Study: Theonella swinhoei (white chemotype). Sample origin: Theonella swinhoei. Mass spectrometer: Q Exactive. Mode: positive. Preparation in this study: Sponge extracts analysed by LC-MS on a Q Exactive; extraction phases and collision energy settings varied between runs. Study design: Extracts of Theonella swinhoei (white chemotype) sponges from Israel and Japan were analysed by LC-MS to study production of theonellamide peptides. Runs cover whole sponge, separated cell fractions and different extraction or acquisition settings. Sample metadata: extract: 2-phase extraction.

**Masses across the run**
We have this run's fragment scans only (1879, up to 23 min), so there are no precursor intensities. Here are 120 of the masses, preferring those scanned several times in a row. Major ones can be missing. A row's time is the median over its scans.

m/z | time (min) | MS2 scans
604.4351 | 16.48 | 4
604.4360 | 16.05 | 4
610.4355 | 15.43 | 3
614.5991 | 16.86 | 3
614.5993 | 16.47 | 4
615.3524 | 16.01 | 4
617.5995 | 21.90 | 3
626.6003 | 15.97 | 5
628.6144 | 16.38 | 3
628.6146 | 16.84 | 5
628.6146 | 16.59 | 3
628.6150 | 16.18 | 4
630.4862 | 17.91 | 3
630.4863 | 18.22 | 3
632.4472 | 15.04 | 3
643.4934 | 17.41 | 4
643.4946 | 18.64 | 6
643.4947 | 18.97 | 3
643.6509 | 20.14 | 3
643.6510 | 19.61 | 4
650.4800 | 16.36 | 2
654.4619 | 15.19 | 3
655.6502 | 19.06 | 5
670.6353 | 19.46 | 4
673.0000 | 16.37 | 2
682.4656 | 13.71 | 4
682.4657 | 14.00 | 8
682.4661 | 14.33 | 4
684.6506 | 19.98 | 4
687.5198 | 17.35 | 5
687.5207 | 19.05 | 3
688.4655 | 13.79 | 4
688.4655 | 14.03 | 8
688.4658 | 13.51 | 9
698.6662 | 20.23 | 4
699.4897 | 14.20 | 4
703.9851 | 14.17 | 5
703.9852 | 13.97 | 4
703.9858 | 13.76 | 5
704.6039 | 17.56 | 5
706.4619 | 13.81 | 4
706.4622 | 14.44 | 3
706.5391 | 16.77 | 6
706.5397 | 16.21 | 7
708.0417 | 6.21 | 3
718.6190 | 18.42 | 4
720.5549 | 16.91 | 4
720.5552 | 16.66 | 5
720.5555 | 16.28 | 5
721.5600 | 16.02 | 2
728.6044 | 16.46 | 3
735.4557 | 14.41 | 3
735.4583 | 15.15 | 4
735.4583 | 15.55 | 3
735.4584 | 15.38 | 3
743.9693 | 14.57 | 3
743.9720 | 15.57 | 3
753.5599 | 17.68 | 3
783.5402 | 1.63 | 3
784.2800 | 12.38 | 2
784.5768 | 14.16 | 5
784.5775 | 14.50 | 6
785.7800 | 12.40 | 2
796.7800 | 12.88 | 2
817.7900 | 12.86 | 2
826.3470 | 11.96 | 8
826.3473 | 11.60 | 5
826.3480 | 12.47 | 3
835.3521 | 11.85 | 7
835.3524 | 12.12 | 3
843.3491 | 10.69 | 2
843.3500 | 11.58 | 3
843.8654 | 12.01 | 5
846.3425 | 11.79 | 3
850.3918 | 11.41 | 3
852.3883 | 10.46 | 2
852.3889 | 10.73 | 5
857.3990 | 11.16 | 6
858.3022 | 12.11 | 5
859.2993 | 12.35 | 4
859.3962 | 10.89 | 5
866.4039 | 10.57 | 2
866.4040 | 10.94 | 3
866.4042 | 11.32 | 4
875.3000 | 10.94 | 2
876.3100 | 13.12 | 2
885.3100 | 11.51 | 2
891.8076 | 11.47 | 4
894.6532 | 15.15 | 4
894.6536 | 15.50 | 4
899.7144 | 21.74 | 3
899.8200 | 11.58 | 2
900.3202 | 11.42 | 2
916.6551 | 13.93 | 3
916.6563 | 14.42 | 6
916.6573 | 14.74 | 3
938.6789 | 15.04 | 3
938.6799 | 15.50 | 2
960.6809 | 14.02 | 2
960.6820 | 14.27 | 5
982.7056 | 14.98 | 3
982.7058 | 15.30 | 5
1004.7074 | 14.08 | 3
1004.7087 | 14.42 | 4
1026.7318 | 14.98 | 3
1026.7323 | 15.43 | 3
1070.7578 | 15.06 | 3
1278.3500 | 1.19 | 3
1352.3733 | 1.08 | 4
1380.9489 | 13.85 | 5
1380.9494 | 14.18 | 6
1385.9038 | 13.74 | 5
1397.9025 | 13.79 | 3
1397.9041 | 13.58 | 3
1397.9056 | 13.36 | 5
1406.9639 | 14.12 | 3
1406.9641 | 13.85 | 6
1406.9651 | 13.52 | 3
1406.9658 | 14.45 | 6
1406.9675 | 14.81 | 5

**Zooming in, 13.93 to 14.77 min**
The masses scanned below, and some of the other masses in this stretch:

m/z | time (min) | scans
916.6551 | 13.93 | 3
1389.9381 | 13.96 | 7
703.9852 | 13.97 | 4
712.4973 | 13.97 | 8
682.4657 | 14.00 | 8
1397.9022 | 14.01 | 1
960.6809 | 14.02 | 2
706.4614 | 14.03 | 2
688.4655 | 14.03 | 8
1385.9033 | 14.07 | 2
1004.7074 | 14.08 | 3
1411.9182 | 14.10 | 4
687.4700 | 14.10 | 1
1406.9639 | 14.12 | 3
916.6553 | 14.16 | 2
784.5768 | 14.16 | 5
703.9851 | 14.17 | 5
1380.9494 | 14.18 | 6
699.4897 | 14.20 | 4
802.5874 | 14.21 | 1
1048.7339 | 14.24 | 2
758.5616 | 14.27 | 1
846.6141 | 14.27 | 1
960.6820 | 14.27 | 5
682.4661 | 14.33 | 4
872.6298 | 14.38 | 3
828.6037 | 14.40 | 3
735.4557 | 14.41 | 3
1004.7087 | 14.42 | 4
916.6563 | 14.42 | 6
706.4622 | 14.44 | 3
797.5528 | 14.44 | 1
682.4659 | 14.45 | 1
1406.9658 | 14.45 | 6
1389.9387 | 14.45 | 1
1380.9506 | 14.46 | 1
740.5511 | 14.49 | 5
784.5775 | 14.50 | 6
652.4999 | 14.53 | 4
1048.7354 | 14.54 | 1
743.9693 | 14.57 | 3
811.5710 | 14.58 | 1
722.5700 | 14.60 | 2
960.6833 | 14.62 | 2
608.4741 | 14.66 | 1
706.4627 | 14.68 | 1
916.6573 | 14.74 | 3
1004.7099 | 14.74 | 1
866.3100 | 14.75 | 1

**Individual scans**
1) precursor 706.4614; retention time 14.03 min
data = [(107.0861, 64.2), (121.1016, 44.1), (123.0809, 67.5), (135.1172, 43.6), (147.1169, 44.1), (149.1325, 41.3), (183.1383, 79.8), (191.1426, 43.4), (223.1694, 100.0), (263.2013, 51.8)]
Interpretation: Small ions: 147.1169 C11H15+, 135.1172 C10H15+, 123.0809 C8H11O+, 121.1016 C9H13+, 107.0861 C8H11+. Ranked ion formulas (unconfirmed): C36H65N3NaO9+ 0.54. Top candidate: [M+Na]+ of C36H65N3O9.

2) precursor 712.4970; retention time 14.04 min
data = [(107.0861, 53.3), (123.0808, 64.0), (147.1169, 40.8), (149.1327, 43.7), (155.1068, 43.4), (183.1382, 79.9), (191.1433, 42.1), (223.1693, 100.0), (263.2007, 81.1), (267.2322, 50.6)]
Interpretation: Likely formula C39H66O10 ([M+NH4]+, ion C39H70NO10+). (p = 0.82).
Structure candidates for C39H66O10 [M+NH4]+, most likely first:
COC1CC(CC2CCC(C)C(C(C)C(=O)O)O2)OC2(OC(C)(C3CCC(C)(C4OC(C5OC(O)C(C)CC5C)CC4C)O3)CC2C)C1C, p=9%
COC1CC(C)OC(CCC(C)C(O)C(C)C2OC(=O)C=CC(C)=CCC(O)CC3C=CCC(CC(OC)C(C)C(O)CC(O)C2C)O3)C1, p=6%
not listed, p=85%

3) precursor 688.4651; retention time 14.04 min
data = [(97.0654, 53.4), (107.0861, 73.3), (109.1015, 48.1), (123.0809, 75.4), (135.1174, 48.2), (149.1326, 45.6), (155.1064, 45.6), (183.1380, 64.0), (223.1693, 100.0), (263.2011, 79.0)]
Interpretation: Small ions: 135.1174 C10H15+, 123.0809 C8H11O+, 109.1015 C8H13+, 107.0861 C8H11+, 97.0654 C6H9O+. Ranked ion formulas (unconfirmed): C36H66NO11+ 0.09.

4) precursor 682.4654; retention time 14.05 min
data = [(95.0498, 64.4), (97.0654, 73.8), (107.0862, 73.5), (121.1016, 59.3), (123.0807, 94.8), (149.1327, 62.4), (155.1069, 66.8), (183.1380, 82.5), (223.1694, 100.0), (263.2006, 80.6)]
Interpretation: Small ions: 149.1327 C11H17+, 123.0807 C8H11O+, 107.0862 C8H11+, 97.0654 C6H9O+, 95.0498 C6H7O+. Ranked ion formulas (unconfirmed): C34H69NO10P+ 0.50.

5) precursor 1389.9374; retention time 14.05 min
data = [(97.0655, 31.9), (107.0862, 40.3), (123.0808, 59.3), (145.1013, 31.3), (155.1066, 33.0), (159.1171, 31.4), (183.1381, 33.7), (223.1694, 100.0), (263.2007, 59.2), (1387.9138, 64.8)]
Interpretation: Tentatively COC1CC(C)OC(CCC(C)C(O)C(C)C2OC(=O)C=CC(C)=CCC(O)CC3C=CCC(CC(OC)C(C)C(O)CC(O)C(C)C(C(C)C(O)C(C)CCC4CC(OC)CC(C)O4)OC(=O)C=CC(C)=CCC(O)CC4C=CC(CO4)CC(OC)C(C)C(O)CC(O)C2C)O3)C1 or a related isomer (C78H132O20, [M+H]+). (p = 0.51)

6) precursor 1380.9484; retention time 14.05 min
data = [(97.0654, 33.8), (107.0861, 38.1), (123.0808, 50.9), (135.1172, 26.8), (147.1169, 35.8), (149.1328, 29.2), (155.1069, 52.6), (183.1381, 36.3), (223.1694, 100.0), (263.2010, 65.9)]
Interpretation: Tentatively hurghadolide A, COC1CC(C)OC(CCC(C)C(O)C(C)C2OC(=O)C=CC(C)=CCC(O)CC3C=CCC(CC(OC)C(C)C(O)CC(O)C(C)C(C(C)C(O)C(C)CCC4CC(OC)CC(C)O4)OC(=O)C(C)=CCC(O)CC4C=CCC(CC(OC)C(C)C(O)CC(O)C2C)O4)O3)C1 or a related isomer (C76H130O20, [M+NH4]+). (p = 0.51)

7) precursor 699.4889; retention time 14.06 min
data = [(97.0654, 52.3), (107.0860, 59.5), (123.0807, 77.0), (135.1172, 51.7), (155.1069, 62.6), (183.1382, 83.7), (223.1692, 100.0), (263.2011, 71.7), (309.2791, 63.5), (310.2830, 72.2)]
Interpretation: Small ions: 135.1172 C10H15+, 123.0807 C8H11O+, 107.0860 C8H11+, 97.0654 C6H9O+. Ranked ion formulas (unconfirmed): C35H71O13+ 0.77; C36H67N4O9+ 0.14. Top candidate: [M+H]+ of C35H70O13.

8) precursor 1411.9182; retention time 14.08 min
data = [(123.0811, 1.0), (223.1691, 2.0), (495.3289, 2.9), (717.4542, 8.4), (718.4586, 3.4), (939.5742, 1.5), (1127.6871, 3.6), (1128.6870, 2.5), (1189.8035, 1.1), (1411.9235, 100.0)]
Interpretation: Ion formula probably C78H132NaO20+. (p = 0.72)

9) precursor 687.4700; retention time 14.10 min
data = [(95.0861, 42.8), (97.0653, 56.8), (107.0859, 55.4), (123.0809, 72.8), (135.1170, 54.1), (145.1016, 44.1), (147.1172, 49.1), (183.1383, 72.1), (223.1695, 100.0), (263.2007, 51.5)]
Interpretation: Small ions: 147.1172 C11H15+, 135.1170 C10H15+, 123.0809 C8H11O+, 107.0859 C8H11+, 97.0653 C6H9O+. Ranked ion formulas (unconfirmed): C37H67O11+ 0.15.

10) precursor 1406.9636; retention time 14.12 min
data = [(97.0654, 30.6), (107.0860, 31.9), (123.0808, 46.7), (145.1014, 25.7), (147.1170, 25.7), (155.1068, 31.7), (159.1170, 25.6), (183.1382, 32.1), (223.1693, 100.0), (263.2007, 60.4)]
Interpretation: Tentatively Swinholide A, COC1CC(C)OC(CCC(C)C(O)C(C)C2OC(=O)C=CC(C)=CCC(O)CC3C=CCC(CC(OC)C(C)C(O)CC(O)C(C)C(C(C)C(O)C(C)CCC4CC(OC)CC(C)O4)OC(=O)C=CC(C)=CCC(O)CC4C=CCC(CC(OC)C(C)C(O)CC(O)C2C)O4)O3)C1 or a related isomer (C78H132O20, [M+NH4]+). (p = 0.51)

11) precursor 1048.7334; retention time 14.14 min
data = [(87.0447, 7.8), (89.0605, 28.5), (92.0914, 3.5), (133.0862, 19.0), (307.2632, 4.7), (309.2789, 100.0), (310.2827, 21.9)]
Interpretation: Ion formula probably C52H106NO19+. (p = 0.69).
Structure candidates for C52H102O19 [M+NH4]+, most likely first:
CCCCCCCCC=CCCCCCCCC(=O)OCCOCCOCCOCCOCCOCCOCCOCCOCCOCCOCCOCCOCCOCCOCCOCCOCCO (in silico), p=19%
not listed, p=81%

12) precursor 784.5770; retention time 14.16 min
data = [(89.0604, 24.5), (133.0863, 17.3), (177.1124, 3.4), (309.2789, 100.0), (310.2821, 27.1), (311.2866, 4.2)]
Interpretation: Likely formula C40H78O13 ([M+NH4]+, ion C40H82NO13+). (p = 0.97).
Structure candidates for C40H78O13 [M+NH4]+, most likely first:
CCCCCCCCC=CCCCCCCCC(=O)OCCOCCOCCOCCOCCOCCOCCOCCOCCOCCOCCO (in silico), p=20%
not listed, p=80%

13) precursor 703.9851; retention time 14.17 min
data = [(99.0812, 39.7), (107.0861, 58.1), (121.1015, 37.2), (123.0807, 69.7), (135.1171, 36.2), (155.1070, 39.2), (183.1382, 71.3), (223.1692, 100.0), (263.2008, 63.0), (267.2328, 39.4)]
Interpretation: Small ions: 155.1070 C9H15O2+, 123.0807 C8H11O+, 121.1015 C9H13+, 107.0861 C8H11+, 99.0812 C6H11O+.

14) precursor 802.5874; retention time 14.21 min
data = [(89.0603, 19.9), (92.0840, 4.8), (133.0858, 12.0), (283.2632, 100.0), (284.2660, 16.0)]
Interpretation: Tentatively CCCCCCCCCCCCCCCC(=O)OCCOCCOCCOCCOCCOCCOCCOCCOCCOCCOCCOCCO or a related isomer (C40H80O14, [M+NH4]+). (p = 0.52). Class: Fatty Acyls.
Structure candidates for C40H80O14 [M+NH4]+, most likely first:
CCCCCCCCCCCCCCCC(=O)OCCOCCOCCOCCOCCOCCOCCOCCOCCOCCOCCOCCO, p=42%
not listed, p=58%

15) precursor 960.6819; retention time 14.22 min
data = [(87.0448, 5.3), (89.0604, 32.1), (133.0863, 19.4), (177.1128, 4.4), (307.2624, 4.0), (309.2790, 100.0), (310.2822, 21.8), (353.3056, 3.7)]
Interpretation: Small ions: 133.0863 C6H13O3+, 89.0604 C4H9O2+, 87.0448 C4H7O2+. Commonly read as 133.0863 (polyethylene glycol unit), 89.0604 (polyethylene glycol unit), though other structures fit.

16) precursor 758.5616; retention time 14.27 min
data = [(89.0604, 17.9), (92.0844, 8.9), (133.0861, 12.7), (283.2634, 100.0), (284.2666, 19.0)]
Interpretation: Tentatively CCCCCCCCCCCCCCCC(=O)OCCOCCOCCOCCOCCOCCOCCOCCOCCOCCOCCO or a related isomer (C38H76O13, [M+NH4]+). (p = 0.52). Class: Fatty Acyls.
Structure candidates for C38H76O13 [M+NH4]+, most likely first:
CCCCCCCCCCCCCCCC(=O)OCCOCCOCCOCCOCCOCCOCCOCCOCCOCCOCCO, p=41%
not listed, p=59%

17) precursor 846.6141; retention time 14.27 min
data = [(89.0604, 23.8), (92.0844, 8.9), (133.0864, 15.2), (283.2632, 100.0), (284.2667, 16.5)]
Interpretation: Tentatively CCCCCCCCCCCCCCCC(=O)OCCOCCOCCOCCOCCOCCOCCOCCOCCOCCOCCOCCOCCO or a related isomer (C42H84O15, [M+NH4]+). (p = 0.52). Class: Fatty Acyls.
Structure candidates for C42H84O15 [M+NH4]+, most likely first:
CCCCCCCCCCCCCCCC(=O)OCCOCCOCCOCCOCCOCCOCCOCCOCCOCCOCCOCCOCCO, p=43%
not listed, p=57%

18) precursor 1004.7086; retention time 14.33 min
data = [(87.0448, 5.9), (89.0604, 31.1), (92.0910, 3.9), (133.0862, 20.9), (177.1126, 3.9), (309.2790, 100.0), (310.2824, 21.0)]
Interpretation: Small ions: 133.0862 C6H13O3+, 89.0604 C4H9O2+, 87.0448 C4H7O2+. Commonly read as 133.0862 (polyethylene glycol unit), 89.0604 (polyethylene glycol unit), though other structures fit.

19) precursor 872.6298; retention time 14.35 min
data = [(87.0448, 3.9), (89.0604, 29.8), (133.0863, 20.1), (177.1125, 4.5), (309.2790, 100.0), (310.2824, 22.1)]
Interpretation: Likely formula C44H86O15 ([M+NH4]+, ion C44H90NO15+). (p = 0.91).
Structure candidates for C44H86O15 [M+NH4]+, most likely first:
CCCCCCCCC=CCCCCCCCC(=O)OCCOCCOCCOCCOCCOCCOCCOCCOCCOCCOCCOCCOCCO (in silico), p=20%
not listed, p=80%

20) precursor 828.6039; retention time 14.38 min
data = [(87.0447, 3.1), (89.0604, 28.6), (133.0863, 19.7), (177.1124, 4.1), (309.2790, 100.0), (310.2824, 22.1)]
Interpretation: Tentatively CCCCCCCCC=CCCCCCCCC(=O)OCCOCCOCCOCCOCCOCCOCCOCCOCCOCCOCCOCCO or a related isomer (C42H82O14, [M+NH4]+). (p = 0.53)

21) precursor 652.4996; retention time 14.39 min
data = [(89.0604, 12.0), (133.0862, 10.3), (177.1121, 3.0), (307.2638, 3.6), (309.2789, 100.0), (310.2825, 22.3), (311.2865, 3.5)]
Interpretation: Tentatively CCCCCCCCC=CCCCCCCCC(=O)OCCOCCOCCOCCOCCOCCOCCOCCO or a related isomer (C34H66O10, [M+NH4]+). (p = 0.53). Class: Fatty Acyls.
Structure candidates for C34H66O10 [M+NH4]+, most likely first:
CCCCCCCCC=CCCCCCCCC(=O)OCCOCCOCCOCCOCCOCCOCCOCCO, p=47%
not listed, p=53%

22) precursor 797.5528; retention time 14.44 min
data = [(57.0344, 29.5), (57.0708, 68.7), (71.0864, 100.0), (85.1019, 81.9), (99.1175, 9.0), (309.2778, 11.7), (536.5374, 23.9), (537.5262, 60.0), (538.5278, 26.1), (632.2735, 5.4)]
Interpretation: Tentatively the lipid PI O-32:0 (C41H81O12P, [M+H]+). (p = 0.60)

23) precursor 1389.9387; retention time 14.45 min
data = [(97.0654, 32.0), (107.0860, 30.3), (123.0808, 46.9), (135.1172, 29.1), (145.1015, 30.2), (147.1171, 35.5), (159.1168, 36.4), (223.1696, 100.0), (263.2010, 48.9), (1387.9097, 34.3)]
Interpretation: Tentatively COC1CC(C)OC(CCC(C)C(O)C(C)C2OC(=O)C=CC(C)=CCC(O)CC3C=CCC(CC(OC)C(C)C(O)CC(O)C(C)C(C(C)C(O)C(C)CCC4CC(OC)CC(C)O4)OC(=O)C=CC(C)=CCC(O)CC4C=CC(CO4)CC(OC)C(C)C(O)CC(O)C2C)O3)C1 or a related isomer (C78H132O20, [M+H]+). (p = 0.51)

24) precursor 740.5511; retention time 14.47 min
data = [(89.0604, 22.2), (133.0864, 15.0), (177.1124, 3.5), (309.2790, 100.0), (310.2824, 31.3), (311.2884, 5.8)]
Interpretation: Likely formula C38H74O12 ([M+NH4]+, ion C38H78NO12+). (p = 0.99). Class: Fatty Acyls.
Structure candidates for C38H74O12 [M+NH4]+, most likely first:
CCCCCCCCC=CCCCCCCCC(=O)OCCOCCOCCOCCOCCOCCOCCOCCOCCOCCO (in silico), p=22%
not listed, p=78%

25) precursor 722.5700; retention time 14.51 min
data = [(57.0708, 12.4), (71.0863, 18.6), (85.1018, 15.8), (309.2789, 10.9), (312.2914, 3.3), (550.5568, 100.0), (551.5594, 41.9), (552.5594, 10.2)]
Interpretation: Small ions: 85.1018 C6H13+, 71.0863 C5H11+, 57.0708 C4H9+.

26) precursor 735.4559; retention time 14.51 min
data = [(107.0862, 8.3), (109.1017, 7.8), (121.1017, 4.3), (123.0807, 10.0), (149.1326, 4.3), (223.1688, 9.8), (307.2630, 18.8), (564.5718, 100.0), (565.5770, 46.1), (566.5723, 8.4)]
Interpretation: Small ions: 123.0807 C8H11O+, 109.1017 C8H13+, 107.0862 C8H11+.

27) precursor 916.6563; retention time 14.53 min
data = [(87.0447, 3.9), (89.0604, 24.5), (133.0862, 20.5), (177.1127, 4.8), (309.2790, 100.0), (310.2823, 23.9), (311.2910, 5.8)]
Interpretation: Tentatively CCCCCCCCC=CCCCCCCCC(=O)OCCOCCOCCOCCOCCOCCOCCOCCOCCOCCOCCOCCOCCOCCO or a related isomer (C46H90O16, [M+NH4]+). (p = 0.56)

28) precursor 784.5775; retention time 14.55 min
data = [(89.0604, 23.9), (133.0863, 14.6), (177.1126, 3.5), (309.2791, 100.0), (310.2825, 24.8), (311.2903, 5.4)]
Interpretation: Likely formula C40H78O13 ([M+NH4]+, ion C40H82NO13+). (p = 0.97).
Structure candidates for C40H78O13 [M+NH4]+, most likely first:
CCCCCCCCC=CCCCCCCCC(=O)OCCOCCOCCOCCOCCOCCOCCOCCOCCOCCOCCO (in silico), p=20%
not listed, p=80%

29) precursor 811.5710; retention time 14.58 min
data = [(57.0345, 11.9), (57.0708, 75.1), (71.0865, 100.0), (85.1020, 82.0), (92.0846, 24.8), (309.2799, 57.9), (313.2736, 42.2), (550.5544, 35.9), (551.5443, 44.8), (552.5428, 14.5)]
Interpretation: Small ions: 85.1020 C6H13+, 71.0865 C5H11+, 57.0708 C4H9+.

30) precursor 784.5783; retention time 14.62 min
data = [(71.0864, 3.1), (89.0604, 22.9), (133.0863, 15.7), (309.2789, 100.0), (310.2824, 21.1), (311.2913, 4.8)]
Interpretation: Likely formula C40H78O13 ([M+NH4]+, ion C40H82NO13+). (p = 0.97).
Structure candidates for C40H78O13 [M+NH4]+, most likely first:
CCCCCCCCC=CCCCCCCCC(=O)OCCOCCOCCOCCOCCOCCOCCOCCOCCOCCOCCO (in silico), p=20%
not listed, p=80%

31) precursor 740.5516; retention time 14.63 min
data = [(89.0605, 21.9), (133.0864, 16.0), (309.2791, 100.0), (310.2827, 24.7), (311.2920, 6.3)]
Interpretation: Likely formula C38H74O12 ([M+NH4]+, ion C38H78NO12+). (p = 0.98). Class: Fatty Acyls.
Structure candidates for C38H74O12 [M+NH4]+, most likely first:
CCCCCCCCC=CCCCCCCCC(=O)OCCOCCOCCOCCOCCOCCOCCOCCOCCOCCO (in silico), p=22%
not listed, p=78%

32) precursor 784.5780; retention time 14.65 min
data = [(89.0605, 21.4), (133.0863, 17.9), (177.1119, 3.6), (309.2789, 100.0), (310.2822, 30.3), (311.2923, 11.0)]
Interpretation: Likely formula C40H78O13 ([M+NH4]+, ion C40H82NO13+). (p = 0.96).
Structure candidates for C40H78O13 [M+NH4]+, most likely first:
CCCCCCCCC=CCCCCCCCC(=O)OCCOCCOCCOCCOCCOCCOCCOCCOCCOCCOCCO (in silico), p=20%
not listed, p=80%

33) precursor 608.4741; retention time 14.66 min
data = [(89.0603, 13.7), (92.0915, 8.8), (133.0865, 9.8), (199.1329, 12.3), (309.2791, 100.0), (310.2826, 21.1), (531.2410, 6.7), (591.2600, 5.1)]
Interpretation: Likely formula C32H62O9 ([M+NH4]+, ion C32H66NO9+). (p = 0.96). Class: Fatty Acyls.
Structure candidates for C32H62O9 [M+NH4]+, most likely first:
CCCCCCCCC=CCCCCCCCC(=O)OCCOCCOCCOCCOCCOCCOCCO (in silico), p=17%
not listed, p=83%

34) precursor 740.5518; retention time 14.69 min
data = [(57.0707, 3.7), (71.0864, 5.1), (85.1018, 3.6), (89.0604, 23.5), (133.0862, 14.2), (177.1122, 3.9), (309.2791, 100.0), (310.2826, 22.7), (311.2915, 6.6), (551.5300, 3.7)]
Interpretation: Likely formula C38H74O12 ([M+NH4]+, ion C38H78NO12+). (p = 0.98). Class: Fatty Acyls.
Structure candidates for C38H74O12 [M+NH4]+, most likely first:
CCCCCCCCC=CCCCCCCCC(=O)OCCOCCOCCOCCOCCOCCOCCOCCOCCOCCO (in silico), p=22%
not listed, p=78%

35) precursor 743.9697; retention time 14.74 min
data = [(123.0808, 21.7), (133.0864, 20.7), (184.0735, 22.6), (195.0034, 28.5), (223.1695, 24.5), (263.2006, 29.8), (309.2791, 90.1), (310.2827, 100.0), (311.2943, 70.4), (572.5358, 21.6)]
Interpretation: Small ions: 133.0864 C6H13O3+, 123.0808 C8H11O+. Commonly read as 133.0864 (polyethylene glycol unit), though other structures fit.

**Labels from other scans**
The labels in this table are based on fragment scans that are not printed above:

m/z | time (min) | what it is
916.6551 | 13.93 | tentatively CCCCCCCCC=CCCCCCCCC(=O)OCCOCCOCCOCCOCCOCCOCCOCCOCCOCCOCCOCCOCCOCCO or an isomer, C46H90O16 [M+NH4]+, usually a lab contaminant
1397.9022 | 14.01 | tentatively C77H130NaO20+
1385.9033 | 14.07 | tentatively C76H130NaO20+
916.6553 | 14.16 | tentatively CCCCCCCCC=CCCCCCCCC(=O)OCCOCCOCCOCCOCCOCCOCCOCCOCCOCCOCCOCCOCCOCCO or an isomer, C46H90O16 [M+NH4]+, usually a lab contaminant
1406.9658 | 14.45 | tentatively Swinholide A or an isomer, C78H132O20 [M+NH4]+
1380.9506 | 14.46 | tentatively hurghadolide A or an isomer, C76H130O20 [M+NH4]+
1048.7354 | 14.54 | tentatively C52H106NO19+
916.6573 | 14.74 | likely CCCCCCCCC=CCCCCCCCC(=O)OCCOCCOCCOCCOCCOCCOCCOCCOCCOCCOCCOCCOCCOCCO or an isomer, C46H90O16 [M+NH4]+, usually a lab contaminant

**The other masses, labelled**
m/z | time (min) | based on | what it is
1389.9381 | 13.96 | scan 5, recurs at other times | tentatively COC1CC(C)OC(CCC(C)C(O)C(C)C2OC(=O)C=CC(C)=CCC(O)CC3C=CCC(CC(OC)C(C)C(O)CC(O)C(C)C(C(C)C(O)C(C)CCC4CC(OC)CC(C)O4)OC(=O)C=CC(C)=CCC(O)CC4C=CC(CO4)CC(OC)C(C)C(O)CC(O)C2C)O3)C1 or an isomer, C78H132O20 [M+H]+ (perhaps background, or a peak's tail)
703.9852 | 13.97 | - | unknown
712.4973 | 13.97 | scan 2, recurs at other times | probably C39H66O10 [M+NH4]+ (perhaps background, or a peak's tail)
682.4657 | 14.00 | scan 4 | unknown
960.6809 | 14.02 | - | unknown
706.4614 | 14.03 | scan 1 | unknown
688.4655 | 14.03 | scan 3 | unknown
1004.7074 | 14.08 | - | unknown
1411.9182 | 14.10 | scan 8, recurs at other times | tentatively C78H132NaO20+ (perhaps background, or a peak's tail)
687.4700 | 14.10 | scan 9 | unknown
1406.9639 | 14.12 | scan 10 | tentatively Swinholide A or an isomer, C78H132O20 [M+NH4]+
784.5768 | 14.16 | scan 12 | probably C40H78O13 [M+NH4]+
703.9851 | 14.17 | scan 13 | unknown
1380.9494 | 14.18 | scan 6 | tentatively hurghadolide A or an isomer, C76H130O20 [M+NH4]+
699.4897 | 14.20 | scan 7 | unknown
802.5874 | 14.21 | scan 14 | tentatively CCCCCCCCCCCCCCCC(=O)OCCOCCOCCOCCOCCOCCOCCOCCOCCOCCOCCOCCO or an isomer, C40H80O14 [M+NH4]+, usually a lab contaminant
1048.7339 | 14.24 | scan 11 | tentatively C52H106NO19+
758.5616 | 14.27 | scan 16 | tentatively CCCCCCCCCCCCCCCC(=O)OCCOCCOCCOCCOCCOCCOCCOCCOCCOCCOCCO or an isomer, C38H76O13 [M+NH4]+, usually a lab contaminant
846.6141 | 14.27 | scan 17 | tentatively CCCCCCCCCCCCCCCC(=O)OCCOCCOCCOCCOCCOCCOCCOCCOCCOCCOCCOCCOCCO or an isomer, C42H84O15 [M+NH4]+, usually a lab contaminant
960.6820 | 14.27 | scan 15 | unknown
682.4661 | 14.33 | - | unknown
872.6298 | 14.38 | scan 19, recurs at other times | probably C44H86O15 [M+NH4]+ (perhaps background, or a peak's tail)
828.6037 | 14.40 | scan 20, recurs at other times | tentatively CCCCCCCCC=CCCCCCCCC(=O)OCCOCCOCCOCCOCCOCCOCCOCCOCCOCCOCCOCCO or an isomer, C42H82O14 [M+NH4]+, usually a lab contaminant (perhaps background, or a peak's tail)
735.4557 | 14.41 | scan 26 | unknown
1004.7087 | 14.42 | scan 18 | unknown
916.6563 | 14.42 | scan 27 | tentatively CCCCCCCCC=CCCCCCCCC(=O)OCCOCCOCCOCCOCCOCCOCCOCCOCCOCCOCCOCCOCCOCCO or an isomer, C46H90O16 [M+NH4]+, usually a lab contaminant
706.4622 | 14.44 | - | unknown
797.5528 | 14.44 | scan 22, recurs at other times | tentatively PI O-32:0, C41H81O12P [M+H]+ (perhaps background, or a peak's tail)
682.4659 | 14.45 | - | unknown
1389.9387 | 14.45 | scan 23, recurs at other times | tentatively COC1CC(C)OC(CCC(C)C(O)C(C)C2OC(=O)C=CC(C)=CCC(O)CC3C=CCC(CC(OC)C(C)C(O)CC(O)C(C)C(C(C)C(O)C(C)CCC4CC(OC)CC(C)O4)OC(=O)C=CC(C)=CCC(O)CC4C=CC(CO4)CC(OC)C(C)C(O)CC(O)C2C)O3)C1 or an isomer, C78H132O20 [M+H]+ (perhaps background, or a peak's tail)
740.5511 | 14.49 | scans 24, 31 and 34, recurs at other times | probably C38H74O12 [M+NH4]+ (perhaps background, or a peak's tail)
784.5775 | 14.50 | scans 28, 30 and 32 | probably C40H78O13 [M+NH4]+
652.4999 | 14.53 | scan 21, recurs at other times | tentatively CCCCCCCCC=CCCCCCCCC(=O)OCCOCCOCCOCCOCCOCCOCCOCCO or an isomer, C34H66O10 [M+NH4]+, usually a lab contaminant (perhaps background, or a peak's tail)
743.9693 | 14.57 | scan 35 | unknown
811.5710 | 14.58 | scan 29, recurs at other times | unknown (perhaps background, or a peak's tail)
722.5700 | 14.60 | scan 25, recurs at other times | unknown (perhaps background, or a peak's tail)
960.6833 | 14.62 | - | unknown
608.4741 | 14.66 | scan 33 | probably C32H62O9 [M+NH4]+
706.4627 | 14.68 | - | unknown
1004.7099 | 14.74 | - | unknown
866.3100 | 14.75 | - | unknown